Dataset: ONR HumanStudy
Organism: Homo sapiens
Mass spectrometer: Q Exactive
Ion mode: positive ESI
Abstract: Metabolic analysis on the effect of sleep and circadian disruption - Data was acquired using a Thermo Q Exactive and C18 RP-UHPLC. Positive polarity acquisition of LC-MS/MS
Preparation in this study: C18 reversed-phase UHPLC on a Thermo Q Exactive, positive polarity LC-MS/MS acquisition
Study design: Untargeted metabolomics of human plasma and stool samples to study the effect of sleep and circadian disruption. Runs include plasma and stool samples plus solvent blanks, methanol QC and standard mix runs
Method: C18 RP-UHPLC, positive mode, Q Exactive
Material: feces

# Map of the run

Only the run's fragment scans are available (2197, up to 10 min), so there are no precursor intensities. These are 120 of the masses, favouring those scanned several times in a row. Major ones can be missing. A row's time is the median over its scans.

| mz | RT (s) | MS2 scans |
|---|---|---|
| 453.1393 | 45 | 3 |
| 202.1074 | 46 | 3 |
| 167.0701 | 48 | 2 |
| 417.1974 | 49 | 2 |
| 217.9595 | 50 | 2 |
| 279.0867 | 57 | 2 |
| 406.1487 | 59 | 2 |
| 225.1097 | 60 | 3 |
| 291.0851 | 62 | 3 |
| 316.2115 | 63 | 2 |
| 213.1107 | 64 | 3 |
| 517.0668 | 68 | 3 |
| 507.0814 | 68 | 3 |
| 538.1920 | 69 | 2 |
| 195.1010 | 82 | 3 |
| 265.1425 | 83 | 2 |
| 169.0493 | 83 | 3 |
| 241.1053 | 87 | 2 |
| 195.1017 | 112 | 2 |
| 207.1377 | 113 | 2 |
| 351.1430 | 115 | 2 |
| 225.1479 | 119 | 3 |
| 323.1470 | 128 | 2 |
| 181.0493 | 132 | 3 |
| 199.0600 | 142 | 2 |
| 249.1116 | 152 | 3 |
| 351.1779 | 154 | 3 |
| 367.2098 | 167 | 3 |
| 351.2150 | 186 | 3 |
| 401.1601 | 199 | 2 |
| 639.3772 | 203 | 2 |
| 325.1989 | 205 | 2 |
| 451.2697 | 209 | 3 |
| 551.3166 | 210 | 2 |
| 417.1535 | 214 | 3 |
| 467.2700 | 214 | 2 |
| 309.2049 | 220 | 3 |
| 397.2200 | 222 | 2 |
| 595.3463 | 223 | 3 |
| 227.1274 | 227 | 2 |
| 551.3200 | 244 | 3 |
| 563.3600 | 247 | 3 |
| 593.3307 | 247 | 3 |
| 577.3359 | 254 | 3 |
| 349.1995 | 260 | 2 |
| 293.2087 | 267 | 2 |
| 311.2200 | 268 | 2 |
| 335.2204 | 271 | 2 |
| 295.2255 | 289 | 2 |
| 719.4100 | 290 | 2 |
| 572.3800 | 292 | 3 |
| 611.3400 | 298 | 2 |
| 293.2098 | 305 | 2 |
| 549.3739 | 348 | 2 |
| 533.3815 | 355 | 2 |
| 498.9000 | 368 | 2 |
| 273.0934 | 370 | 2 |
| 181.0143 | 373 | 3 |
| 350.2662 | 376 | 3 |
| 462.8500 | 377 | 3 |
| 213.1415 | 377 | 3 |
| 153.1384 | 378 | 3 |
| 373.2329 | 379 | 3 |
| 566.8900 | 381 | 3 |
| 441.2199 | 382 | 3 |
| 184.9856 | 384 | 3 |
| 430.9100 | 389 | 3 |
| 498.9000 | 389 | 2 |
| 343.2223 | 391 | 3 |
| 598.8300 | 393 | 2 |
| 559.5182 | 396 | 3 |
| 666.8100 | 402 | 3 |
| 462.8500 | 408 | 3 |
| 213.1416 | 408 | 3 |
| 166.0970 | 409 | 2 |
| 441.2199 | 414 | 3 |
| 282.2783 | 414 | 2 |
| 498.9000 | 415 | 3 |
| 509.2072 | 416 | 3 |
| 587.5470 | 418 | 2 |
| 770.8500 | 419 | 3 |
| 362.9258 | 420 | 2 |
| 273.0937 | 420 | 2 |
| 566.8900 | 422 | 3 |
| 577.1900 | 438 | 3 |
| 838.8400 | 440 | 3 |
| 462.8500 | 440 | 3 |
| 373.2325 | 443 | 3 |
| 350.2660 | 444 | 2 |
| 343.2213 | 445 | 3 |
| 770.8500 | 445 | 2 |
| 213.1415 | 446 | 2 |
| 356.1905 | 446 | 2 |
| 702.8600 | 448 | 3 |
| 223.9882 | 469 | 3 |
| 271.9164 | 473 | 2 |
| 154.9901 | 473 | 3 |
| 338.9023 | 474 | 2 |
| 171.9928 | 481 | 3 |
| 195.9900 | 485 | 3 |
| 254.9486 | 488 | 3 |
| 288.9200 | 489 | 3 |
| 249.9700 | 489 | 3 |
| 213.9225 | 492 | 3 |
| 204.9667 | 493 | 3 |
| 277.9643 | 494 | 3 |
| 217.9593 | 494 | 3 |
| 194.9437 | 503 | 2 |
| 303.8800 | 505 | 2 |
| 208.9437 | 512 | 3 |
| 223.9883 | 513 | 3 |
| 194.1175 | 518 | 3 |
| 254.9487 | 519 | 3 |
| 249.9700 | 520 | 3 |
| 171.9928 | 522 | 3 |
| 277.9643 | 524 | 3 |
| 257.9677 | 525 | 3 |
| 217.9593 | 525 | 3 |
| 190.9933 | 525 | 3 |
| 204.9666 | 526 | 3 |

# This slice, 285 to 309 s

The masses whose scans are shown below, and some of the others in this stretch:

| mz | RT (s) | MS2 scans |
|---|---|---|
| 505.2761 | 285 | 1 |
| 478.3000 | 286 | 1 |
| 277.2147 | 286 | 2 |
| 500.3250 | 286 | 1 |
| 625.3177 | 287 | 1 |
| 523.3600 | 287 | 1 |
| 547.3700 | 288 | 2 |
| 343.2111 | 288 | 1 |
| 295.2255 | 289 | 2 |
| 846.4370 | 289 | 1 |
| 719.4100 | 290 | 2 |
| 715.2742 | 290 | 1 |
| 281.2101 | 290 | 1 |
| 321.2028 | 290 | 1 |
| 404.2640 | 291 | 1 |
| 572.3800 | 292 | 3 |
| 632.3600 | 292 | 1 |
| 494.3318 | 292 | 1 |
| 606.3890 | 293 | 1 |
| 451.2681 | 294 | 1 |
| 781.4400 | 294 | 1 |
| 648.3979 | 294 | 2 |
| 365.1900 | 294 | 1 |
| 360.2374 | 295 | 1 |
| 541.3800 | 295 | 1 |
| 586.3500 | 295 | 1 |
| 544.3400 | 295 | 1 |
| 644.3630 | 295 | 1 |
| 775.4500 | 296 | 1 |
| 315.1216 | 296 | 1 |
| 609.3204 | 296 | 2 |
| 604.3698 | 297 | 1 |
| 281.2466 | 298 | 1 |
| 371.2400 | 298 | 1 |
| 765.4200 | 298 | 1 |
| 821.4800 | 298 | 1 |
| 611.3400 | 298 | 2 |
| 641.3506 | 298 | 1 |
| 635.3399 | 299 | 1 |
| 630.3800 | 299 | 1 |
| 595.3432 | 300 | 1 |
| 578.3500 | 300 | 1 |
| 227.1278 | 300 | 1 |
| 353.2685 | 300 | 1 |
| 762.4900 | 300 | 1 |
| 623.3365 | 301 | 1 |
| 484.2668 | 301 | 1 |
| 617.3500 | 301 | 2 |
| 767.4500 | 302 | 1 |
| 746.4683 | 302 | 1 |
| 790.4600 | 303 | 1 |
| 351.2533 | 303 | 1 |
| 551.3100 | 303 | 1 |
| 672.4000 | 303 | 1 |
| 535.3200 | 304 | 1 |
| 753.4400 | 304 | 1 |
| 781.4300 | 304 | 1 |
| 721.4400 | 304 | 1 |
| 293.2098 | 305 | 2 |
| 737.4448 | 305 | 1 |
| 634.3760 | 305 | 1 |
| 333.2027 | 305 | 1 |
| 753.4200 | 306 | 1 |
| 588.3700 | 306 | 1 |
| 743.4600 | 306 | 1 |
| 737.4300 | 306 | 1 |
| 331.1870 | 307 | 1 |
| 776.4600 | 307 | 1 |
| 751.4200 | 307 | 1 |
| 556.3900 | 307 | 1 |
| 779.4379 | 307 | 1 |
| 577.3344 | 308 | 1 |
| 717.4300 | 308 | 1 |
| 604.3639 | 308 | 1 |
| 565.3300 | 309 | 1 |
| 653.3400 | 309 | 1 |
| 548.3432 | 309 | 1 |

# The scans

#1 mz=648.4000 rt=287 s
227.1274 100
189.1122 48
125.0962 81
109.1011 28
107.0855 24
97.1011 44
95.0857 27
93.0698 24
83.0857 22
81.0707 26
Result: Best ion formula, uncertain: C32H58NO12+. (p = 0.52).
Assigned peaks:
- 227.1274 C12H19O4+
- 189.1122 C9H17O4+
- 109.1011 C8H13+
- 107.0855 C8H11+
- 97.1011 C7H13+
- 95.0857 C7H11+
- 93.0698 C7H9+
- 83.0857 C6H11+
- 81.0707 C6H9+

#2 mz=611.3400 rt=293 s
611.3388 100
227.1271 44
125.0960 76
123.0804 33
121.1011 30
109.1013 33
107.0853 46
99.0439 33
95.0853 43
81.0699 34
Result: Best ion formula, uncertain: C30H52NaO11+.
Assigned peaks:
- 611.3388 C30H52NaO11+ precursor
- 121.1011 C9H13+
- 109.1013 C8H13+
- 107.0853 C8H11+
- 99.0439 C5H7O2+
- 95.0853 C7H11+
- 81.0699 C6H9+

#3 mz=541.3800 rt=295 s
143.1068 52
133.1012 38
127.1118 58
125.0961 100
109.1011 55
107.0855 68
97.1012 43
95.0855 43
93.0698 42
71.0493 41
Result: Small ions: 133.1012 C10H13+, 109.1011 C8H13+, 107.0855 C8H11+, 97.1012 C7H13+, 95.0855 C7H11+, 93.0698 C7H9+.

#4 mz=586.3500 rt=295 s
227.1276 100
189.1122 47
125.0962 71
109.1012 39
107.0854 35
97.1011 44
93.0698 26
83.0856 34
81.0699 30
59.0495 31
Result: Best ion formula, uncertain: C30H53NO8P+. This ion alone may not settle the call. (p = 0.53).
Assigned peaks:
- 227.1276 C12H19O4+
- 189.1122 C9H17O4+
- 109.1012 C8H13+
- 107.0854 C8H11+
- 97.1011 C7H13+
- 93.0698 C7H9+
- 83.0856 C6H11+
- 81.0699 C6H9+
- 59.0495 C3H7O+

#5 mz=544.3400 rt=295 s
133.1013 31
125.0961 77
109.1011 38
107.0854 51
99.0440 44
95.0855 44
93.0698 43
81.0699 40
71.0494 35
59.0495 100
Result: Likely formula C26H52NO7P ([M+Na]+, ion C26H52NNaO7P+). (p = 0.71). Class: Glycerophospholipids. A better scan would help confirm this.
Assigned peaks:
- 133.1013 C10H13+
- 109.1011 C8H13+
- 107.0854 C8H11+
- 99.0440 C5H7O2+
- 95.0855 C7H11+
- 93.0698 C7H9+
- 81.0699 C6H9+
- 71.0494 C4H7O+
- 59.0495 C3H7O+

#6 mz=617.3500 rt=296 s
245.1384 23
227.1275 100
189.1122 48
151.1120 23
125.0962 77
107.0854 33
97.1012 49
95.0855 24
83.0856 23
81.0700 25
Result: Best ion formula, uncertain: C31H53O12+.
Assigned peaks:
- 245.1384 C12H21O5+
- 227.1275 C12H19O4+
- 189.1122 C9H17O4+
- 151.1120 C10H15O+
- 107.0854 C8H11+
- 97.1012 C7H13+
- 95.0855 C7H11+
- 83.0856 C6H11+
- 81.0700 C6H9+

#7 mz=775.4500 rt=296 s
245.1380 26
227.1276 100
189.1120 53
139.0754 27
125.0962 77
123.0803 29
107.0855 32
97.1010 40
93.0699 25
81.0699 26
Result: Small ions: 107.0855 C8H11+, 97.1010 C7H13+, 93.0699 C7H9+, 81.0699 C6H9+.

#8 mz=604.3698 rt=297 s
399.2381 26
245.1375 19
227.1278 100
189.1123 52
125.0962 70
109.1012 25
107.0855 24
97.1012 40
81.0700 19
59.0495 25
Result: Best ion formula, uncertain: C30H54NO11+.
Assigned peaks:
- 399.2381 C21H35O7+
- 245.1375 C12H21O5+
- 227.1278 C12H19O4+
- 189.1123 C9H17O4+
- 109.1012 C8H13+
- 107.0855 C8H11+
- 97.1012 C7H13+
- 81.0700 C6H9+
- 59.0495 C3H7O+

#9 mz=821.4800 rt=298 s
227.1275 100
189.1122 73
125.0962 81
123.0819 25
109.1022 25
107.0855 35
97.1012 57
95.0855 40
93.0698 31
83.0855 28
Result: Small ions: 109.1022 C8H13+, 107.0855 C8H11+, 97.1012 C7H13+, 95.0855 C7H11+, 93.0698 C7H9+, 83.0855 C6H11+.

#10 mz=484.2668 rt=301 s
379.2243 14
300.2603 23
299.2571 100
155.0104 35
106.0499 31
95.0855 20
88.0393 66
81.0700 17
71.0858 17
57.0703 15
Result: Tentatively the lipid LPS 15:0 (C21H42NO9P, [M+H]+). (p = 0.58).
Assigned peaks:
- 379.2243 C18H36O6P+
- 299.2571 C18H35O3+
- 155.0104 C3H8O5P+
- 106.0499 C3H8NO3+
- 95.0855 C7H11+
- 88.0393 C3H6NO2+
- 81.0700 C6H9+
- 71.0858 C5H11+
- 57.0703 C4H9+

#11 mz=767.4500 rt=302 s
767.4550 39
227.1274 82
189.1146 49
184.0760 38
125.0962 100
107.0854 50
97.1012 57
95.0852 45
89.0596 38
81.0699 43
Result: Small ions: 107.0854 C8H11+, 97.1012 C7H13+, 95.0852 C7H11+, 89.0596 C4H9O2+, 81.0699 C6H9+. Possible markers: 89.0596 (polyethylene glycol unit).

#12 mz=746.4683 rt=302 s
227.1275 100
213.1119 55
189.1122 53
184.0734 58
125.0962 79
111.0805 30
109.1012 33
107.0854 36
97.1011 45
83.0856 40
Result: Small ions: 109.1012 C8H13+, 107.0854 C8H11+, 97.1011 C7H13+, 83.0856 C6H11+.

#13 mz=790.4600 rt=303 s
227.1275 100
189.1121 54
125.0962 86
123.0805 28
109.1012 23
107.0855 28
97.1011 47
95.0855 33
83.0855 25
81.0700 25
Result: Small ions: 109.1012 C8H13+, 107.0855 C8H11+, 97.1011 C7H13+, 95.0855 C7H11+, 83.0855 C6H11+, 81.0700 C6H9+.

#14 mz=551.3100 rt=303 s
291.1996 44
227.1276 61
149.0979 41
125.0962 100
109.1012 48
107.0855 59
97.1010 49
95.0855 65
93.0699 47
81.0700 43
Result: Best ion formula, uncertain: C28H49NaO7P+. This ion alone may not settle the call. (p = 0.78).
Assigned peaks:
- 227.1276 C12H19O4+
- 109.1012 C8H13+
- 107.0855 C8H11+
- 97.1010 C7H13+
- 95.0855 C7H11+
- 93.0699 C7H9+
- 81.0700 C6H9+

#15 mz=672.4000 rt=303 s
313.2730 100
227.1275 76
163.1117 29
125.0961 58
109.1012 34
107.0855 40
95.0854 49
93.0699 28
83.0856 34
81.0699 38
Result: Small ions: 109.1012 C8H13+, 107.0855 C8H11+, 95.0854 C7H11+, 93.0699 C7H9+, 83.0856 C6H11+, 81.0699 C6H9+.

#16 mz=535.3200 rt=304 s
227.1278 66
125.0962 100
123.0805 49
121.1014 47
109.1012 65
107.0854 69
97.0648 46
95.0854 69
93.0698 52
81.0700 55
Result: Small ions: 121.1014 C9H13+, 109.1012 C8H13+, 107.0854 C8H11+, 95.0854 C7H11+, 93.0698 C7H9+, 81.0700 C6H9+.

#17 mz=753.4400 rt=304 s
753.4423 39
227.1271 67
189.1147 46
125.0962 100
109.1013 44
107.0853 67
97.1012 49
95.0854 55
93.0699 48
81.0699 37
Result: Small ions: 109.1013 C8H13+, 107.0853 C8H11+, 97.1012 C7H13+, 95.0854 C7H11+, 93.0699 C7H9+, 81.0699 C6H9+.

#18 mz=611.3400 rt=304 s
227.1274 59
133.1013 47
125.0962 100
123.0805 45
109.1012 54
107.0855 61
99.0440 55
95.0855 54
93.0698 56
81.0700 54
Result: Tentative formulas, best first: C32H51O11+ 0.20. Small ions: 133.1013 C10H13+, 109.1012 C8H13+, 107.0855 C8H11+, 95.0855 C7H11+, 93.0698 C7H9+, 81.0700 C6H9+.

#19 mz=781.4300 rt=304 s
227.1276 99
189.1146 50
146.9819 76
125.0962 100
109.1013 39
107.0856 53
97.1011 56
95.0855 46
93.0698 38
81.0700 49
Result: Small ions: 109.1013 C8H13+, 107.0856 C8H11+, 97.1011 C7H13+, 95.0855 C7H11+, 93.0698 C7H9+, 81.0700 C6H9+.

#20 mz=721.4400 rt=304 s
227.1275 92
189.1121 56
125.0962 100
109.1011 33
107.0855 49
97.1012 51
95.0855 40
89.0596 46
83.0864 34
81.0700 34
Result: Small ions: 109.1011 C8H13+, 107.0855 C8H11+, 97.1012 C7H13+, 95.0855 C7H11+, 89.0596 C4H9O2+, 83.0864 C6H11+, 81.0700 C6H9+. Possible markers: 89.0596 (polyethylene glycol unit).

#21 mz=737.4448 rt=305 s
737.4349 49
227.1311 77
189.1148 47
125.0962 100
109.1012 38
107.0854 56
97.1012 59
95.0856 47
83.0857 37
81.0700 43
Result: Best ion formula, uncertain: C40H65O12+. (p = 0.87).
Assigned peaks:
- 109.1012 C8H13+
- 107.0854 C8H11+
- 97.1012 C7H13+
- 95.0856 C7H11+
- 83.0857 C6H11+
- 81.0700 C6H9+

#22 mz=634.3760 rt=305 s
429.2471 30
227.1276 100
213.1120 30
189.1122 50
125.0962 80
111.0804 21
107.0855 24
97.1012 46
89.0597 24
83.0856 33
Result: Likely formula C31H52O12 ([M+NH4]+, ion C31H56NO12+). (p = 0.85).
Assigned peaks:
- 429.2471 C22H37O8+
- 227.1276 C12H19O4+
- 213.1120 C11H17O4+
- 189.1122 C9H17O4+
- 111.0804 C7H11O+
- 107.0855 C8H11+
- 97.1012 C7H13+
- 89.0597 C4H9O2+
- 83.0856 C6H11+

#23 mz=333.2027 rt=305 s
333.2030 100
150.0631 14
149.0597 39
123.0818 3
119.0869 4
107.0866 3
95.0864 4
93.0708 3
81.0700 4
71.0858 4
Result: Best ion formula, uncertain: C20H29O4+. A better scan would help confirm this. (p = 0.74).
Assigned peaks:
- 333.2030 C20H29O4+ precursor
- 149.0597 C9H9O2+
- 107.0866 C8H11+
- 95.0864 C7H11+
- 93.0708 C7H9+
- 81.0700 C6H9+
- 71.0858 C5H11+

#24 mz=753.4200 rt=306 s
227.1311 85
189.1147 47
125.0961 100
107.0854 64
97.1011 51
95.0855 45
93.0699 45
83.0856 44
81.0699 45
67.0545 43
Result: Small ions: 107.0854 C8H11+, 97.1011 C7H13+, 95.0855 C7H11+, 93.0699 C7H9+, 83.0856 C6H11+, 81.0699 C6H9+, 67.0545 C5H7+.

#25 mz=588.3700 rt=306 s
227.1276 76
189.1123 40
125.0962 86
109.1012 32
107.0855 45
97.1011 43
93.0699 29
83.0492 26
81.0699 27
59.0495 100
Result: Likely formula C30H50O10 ([M+NH4]+, ion C30H54NO10+). A better scan would help confirm this. (p = 0.74).
Assigned peaks:
- 227.1276 C12H19O4+
- 189.1123 C9H17O4+
- 109.1012 C8H13+
- 107.0855 C8H11+
- 97.1011 C7H13+
- 93.0699 C7H9+
- 83.0492 C5H7O+
- 81.0699 C6H9+
- 59.0495 C3H7O+

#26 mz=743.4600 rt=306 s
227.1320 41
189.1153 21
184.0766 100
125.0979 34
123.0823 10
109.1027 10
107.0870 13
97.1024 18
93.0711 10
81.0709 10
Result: Best ion formula, uncertain: C38H68N2O10P+. (p = 0.58).
Assigned peaks:
- 184.0766 C12H10NO+
- 97.1024 C7H13+
- 93.0711 C7H9+
- 81.0709 C6H9+

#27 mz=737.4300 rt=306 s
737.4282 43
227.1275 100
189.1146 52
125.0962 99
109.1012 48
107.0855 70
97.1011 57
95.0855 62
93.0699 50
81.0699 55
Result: Small ions: 109.1012 C8H13+, 107.0855 C8H11+, 97.1011 C7H13+, 95.0855 C7H11+, 93.0699 C7H9+, 81.0699 C6H9+.

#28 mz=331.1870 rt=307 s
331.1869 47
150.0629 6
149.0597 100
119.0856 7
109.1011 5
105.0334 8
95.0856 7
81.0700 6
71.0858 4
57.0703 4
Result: Tentatively 2-(2-heptoxyethoxy)ethyl benzoate, CCCCCCCOCCOCCOC(=O)c1ccccc1 (C18H28O4, [M+Na]+). A better scan would help confirm this. (p = 0.60).
Possible structures for C18H28O4 [M+Na]+ (probability):
- 2-(2-heptoxyethoxy)ethyl benzoate, CCCCCCCOCCOCCOC(=O)c1ccccc1 60%
- not listed 40%
Assigned peaks:
- 331.1869 C18H28NaO4+ precursor
- 149.0597 C9H9O2+
- 119.0856 C9H11+
- 109.1011 C8H13+
- 105.0334 C7H5O+
- 95.0856 C7H11+
- 81.0700 C6H9+

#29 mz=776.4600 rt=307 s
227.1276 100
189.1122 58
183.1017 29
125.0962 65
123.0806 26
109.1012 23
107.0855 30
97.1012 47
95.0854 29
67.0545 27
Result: Small ions: 109.1012 C8H13+, 107.0855 C8H11+, 97.1012 C7H13+, 95.0854 C7H11+, 67.0545 C5H7+.

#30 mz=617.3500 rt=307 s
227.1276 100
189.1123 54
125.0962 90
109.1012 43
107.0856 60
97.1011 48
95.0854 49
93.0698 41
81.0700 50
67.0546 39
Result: Comes out with scan 22, and the two masses fit one molecule, C31H52O12, as [M+NH4]+ there and [M+H]+ here. That would make the ion C31H53O12+.
Assigned peaks:
- 227.1276 C12H19O4+
- 189.1123 C9H17O4+
- 109.1012 C8H13+
- 107.0856 C8H11+
- 97.1011 C7H13+
- 95.0854 C7H11+
- 93.0698 C7H9+
- 81.0700 C6H9+
- 67.0546 C5H7+

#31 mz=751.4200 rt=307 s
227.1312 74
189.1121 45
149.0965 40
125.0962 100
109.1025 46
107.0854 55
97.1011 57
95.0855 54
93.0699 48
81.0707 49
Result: Small ions: 107.0854 C8H11+, 97.1011 C7H13+, 95.0855 C7H11+, 93.0699 C7H9+, 81.0707 C6H9+.

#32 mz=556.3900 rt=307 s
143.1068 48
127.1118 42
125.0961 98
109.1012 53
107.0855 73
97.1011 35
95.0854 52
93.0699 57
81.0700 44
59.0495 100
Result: Small ions: 109.1012 C8H13+, 107.0855 C8H11+, 97.1011 C7H13+, 95.0854 C7H11+, 93.0699 C7H9+, 81.0700 C6H9+, 59.0495 C3H7O+.

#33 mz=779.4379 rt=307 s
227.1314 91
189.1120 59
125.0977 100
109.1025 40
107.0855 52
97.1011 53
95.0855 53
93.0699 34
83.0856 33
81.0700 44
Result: Small ions: 107.0855 C8H11+, 97.1011 C7H13+, 95.0855 C7H11+, 93.0699 C7H9+, 83.0856 C6H11+, 81.0700 C6H9+.

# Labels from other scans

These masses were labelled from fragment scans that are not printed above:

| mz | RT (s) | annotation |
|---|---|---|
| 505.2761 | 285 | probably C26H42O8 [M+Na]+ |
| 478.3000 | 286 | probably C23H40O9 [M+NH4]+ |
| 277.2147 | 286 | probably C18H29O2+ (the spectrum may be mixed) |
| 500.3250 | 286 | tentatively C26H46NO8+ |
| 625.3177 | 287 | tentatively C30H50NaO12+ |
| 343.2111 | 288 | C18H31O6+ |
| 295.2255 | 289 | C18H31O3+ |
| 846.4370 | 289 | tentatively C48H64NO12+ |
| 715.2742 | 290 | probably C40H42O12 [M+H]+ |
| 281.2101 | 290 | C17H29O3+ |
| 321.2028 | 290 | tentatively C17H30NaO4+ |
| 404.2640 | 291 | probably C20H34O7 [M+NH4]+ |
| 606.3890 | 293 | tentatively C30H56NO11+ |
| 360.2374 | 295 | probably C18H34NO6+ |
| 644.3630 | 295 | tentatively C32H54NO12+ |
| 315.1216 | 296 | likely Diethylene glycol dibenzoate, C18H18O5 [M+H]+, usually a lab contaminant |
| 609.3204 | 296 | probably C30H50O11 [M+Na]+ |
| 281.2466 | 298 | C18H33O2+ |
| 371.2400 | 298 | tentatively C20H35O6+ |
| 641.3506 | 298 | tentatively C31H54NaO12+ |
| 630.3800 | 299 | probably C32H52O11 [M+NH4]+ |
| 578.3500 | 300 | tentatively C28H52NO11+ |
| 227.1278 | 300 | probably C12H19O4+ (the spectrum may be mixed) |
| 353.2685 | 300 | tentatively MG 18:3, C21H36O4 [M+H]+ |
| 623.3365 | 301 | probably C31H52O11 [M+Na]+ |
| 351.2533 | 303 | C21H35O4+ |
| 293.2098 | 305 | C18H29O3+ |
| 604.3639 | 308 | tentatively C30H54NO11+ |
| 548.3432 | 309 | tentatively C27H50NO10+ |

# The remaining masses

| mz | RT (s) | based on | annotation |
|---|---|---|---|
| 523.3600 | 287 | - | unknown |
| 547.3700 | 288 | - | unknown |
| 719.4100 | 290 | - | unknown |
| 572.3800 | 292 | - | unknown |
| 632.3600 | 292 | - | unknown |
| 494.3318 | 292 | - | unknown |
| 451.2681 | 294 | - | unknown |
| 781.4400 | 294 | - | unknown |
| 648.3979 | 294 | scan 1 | tentatively C32H58NO12+ |
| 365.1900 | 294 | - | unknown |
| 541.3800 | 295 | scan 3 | unknown |
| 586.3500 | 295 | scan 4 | tentatively C30H53NO8P+ |
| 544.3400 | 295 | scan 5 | probably C26H52NO7P [M+Na]+ |
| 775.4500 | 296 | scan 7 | unknown |
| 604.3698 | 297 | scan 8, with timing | probably [M+NH4]+ of the molecule that gives 609.3204 (C30H50O11) |
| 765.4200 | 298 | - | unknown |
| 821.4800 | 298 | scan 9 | unknown |
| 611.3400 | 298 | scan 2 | tentatively C30H52NaO11+ |
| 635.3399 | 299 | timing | probably [M+Na]+ of the molecule that gives 630.3800 (C32H52O11) |
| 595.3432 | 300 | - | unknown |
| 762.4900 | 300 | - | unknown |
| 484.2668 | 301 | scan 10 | tentatively LPS 15:0, C21H42NO9P [M+H]+ |
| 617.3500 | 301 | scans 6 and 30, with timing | probably [M+H]+ of the molecule that gives 634.3760 (C31H52O12) |
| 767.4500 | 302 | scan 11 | unknown |
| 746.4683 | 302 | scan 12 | unknown |
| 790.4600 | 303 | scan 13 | unknown |
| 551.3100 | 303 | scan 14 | tentatively C28H49NaO7P+ |
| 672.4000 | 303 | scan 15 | unknown |
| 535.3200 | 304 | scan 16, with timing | probably [M+H-2H2O]+ of the molecule that gives 588.3700 (C30H50O10) |
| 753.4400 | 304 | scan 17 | unknown |
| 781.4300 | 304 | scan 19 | unknown |
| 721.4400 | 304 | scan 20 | unknown |
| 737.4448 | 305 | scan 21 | tentatively C40H65O12+ |
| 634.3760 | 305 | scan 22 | probably C31H52O12 [M+NH4]+ |
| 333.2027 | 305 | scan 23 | tentatively C20H29O4+ |
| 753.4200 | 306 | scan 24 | unknown |
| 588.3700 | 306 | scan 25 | probably C30H50O10 [M+NH4]+ |
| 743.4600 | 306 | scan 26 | tentatively C38H68N2O10P+ |
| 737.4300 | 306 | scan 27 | unknown |
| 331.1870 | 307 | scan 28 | tentatively 2-(2-heptoxyethoxy)ethyl benzoate, C18H28O4 [M+Na]+, usually a lab contaminant |
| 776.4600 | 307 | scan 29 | unknown |
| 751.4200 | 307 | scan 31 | unknown |
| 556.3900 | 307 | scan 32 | unknown |
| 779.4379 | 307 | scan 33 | unknown |
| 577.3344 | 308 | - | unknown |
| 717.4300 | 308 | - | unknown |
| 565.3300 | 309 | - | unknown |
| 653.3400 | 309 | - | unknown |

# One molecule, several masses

- At 296 s, 2 masses probably come from one molecule, C30H50O11: 609.3204 [M+Na]+ and 604.3698 [M+NH4]+.
- At 299 s, 2 masses probably come from one molecule, C32H52O11: 630.3800 [M+NH4]+ and 635.3399 [M+Na]+.
- At 305 s, 2 masses probably come from one molecule, C31H52O12: 634.3760 [M+NH4]+ and 617.3500 [M+H]+.
- At 306 s, 2 masses probably come from one molecule, C30H50O10: 588.3700 [M+NH4]+ and 535.3200 [M+H-2H2O]+.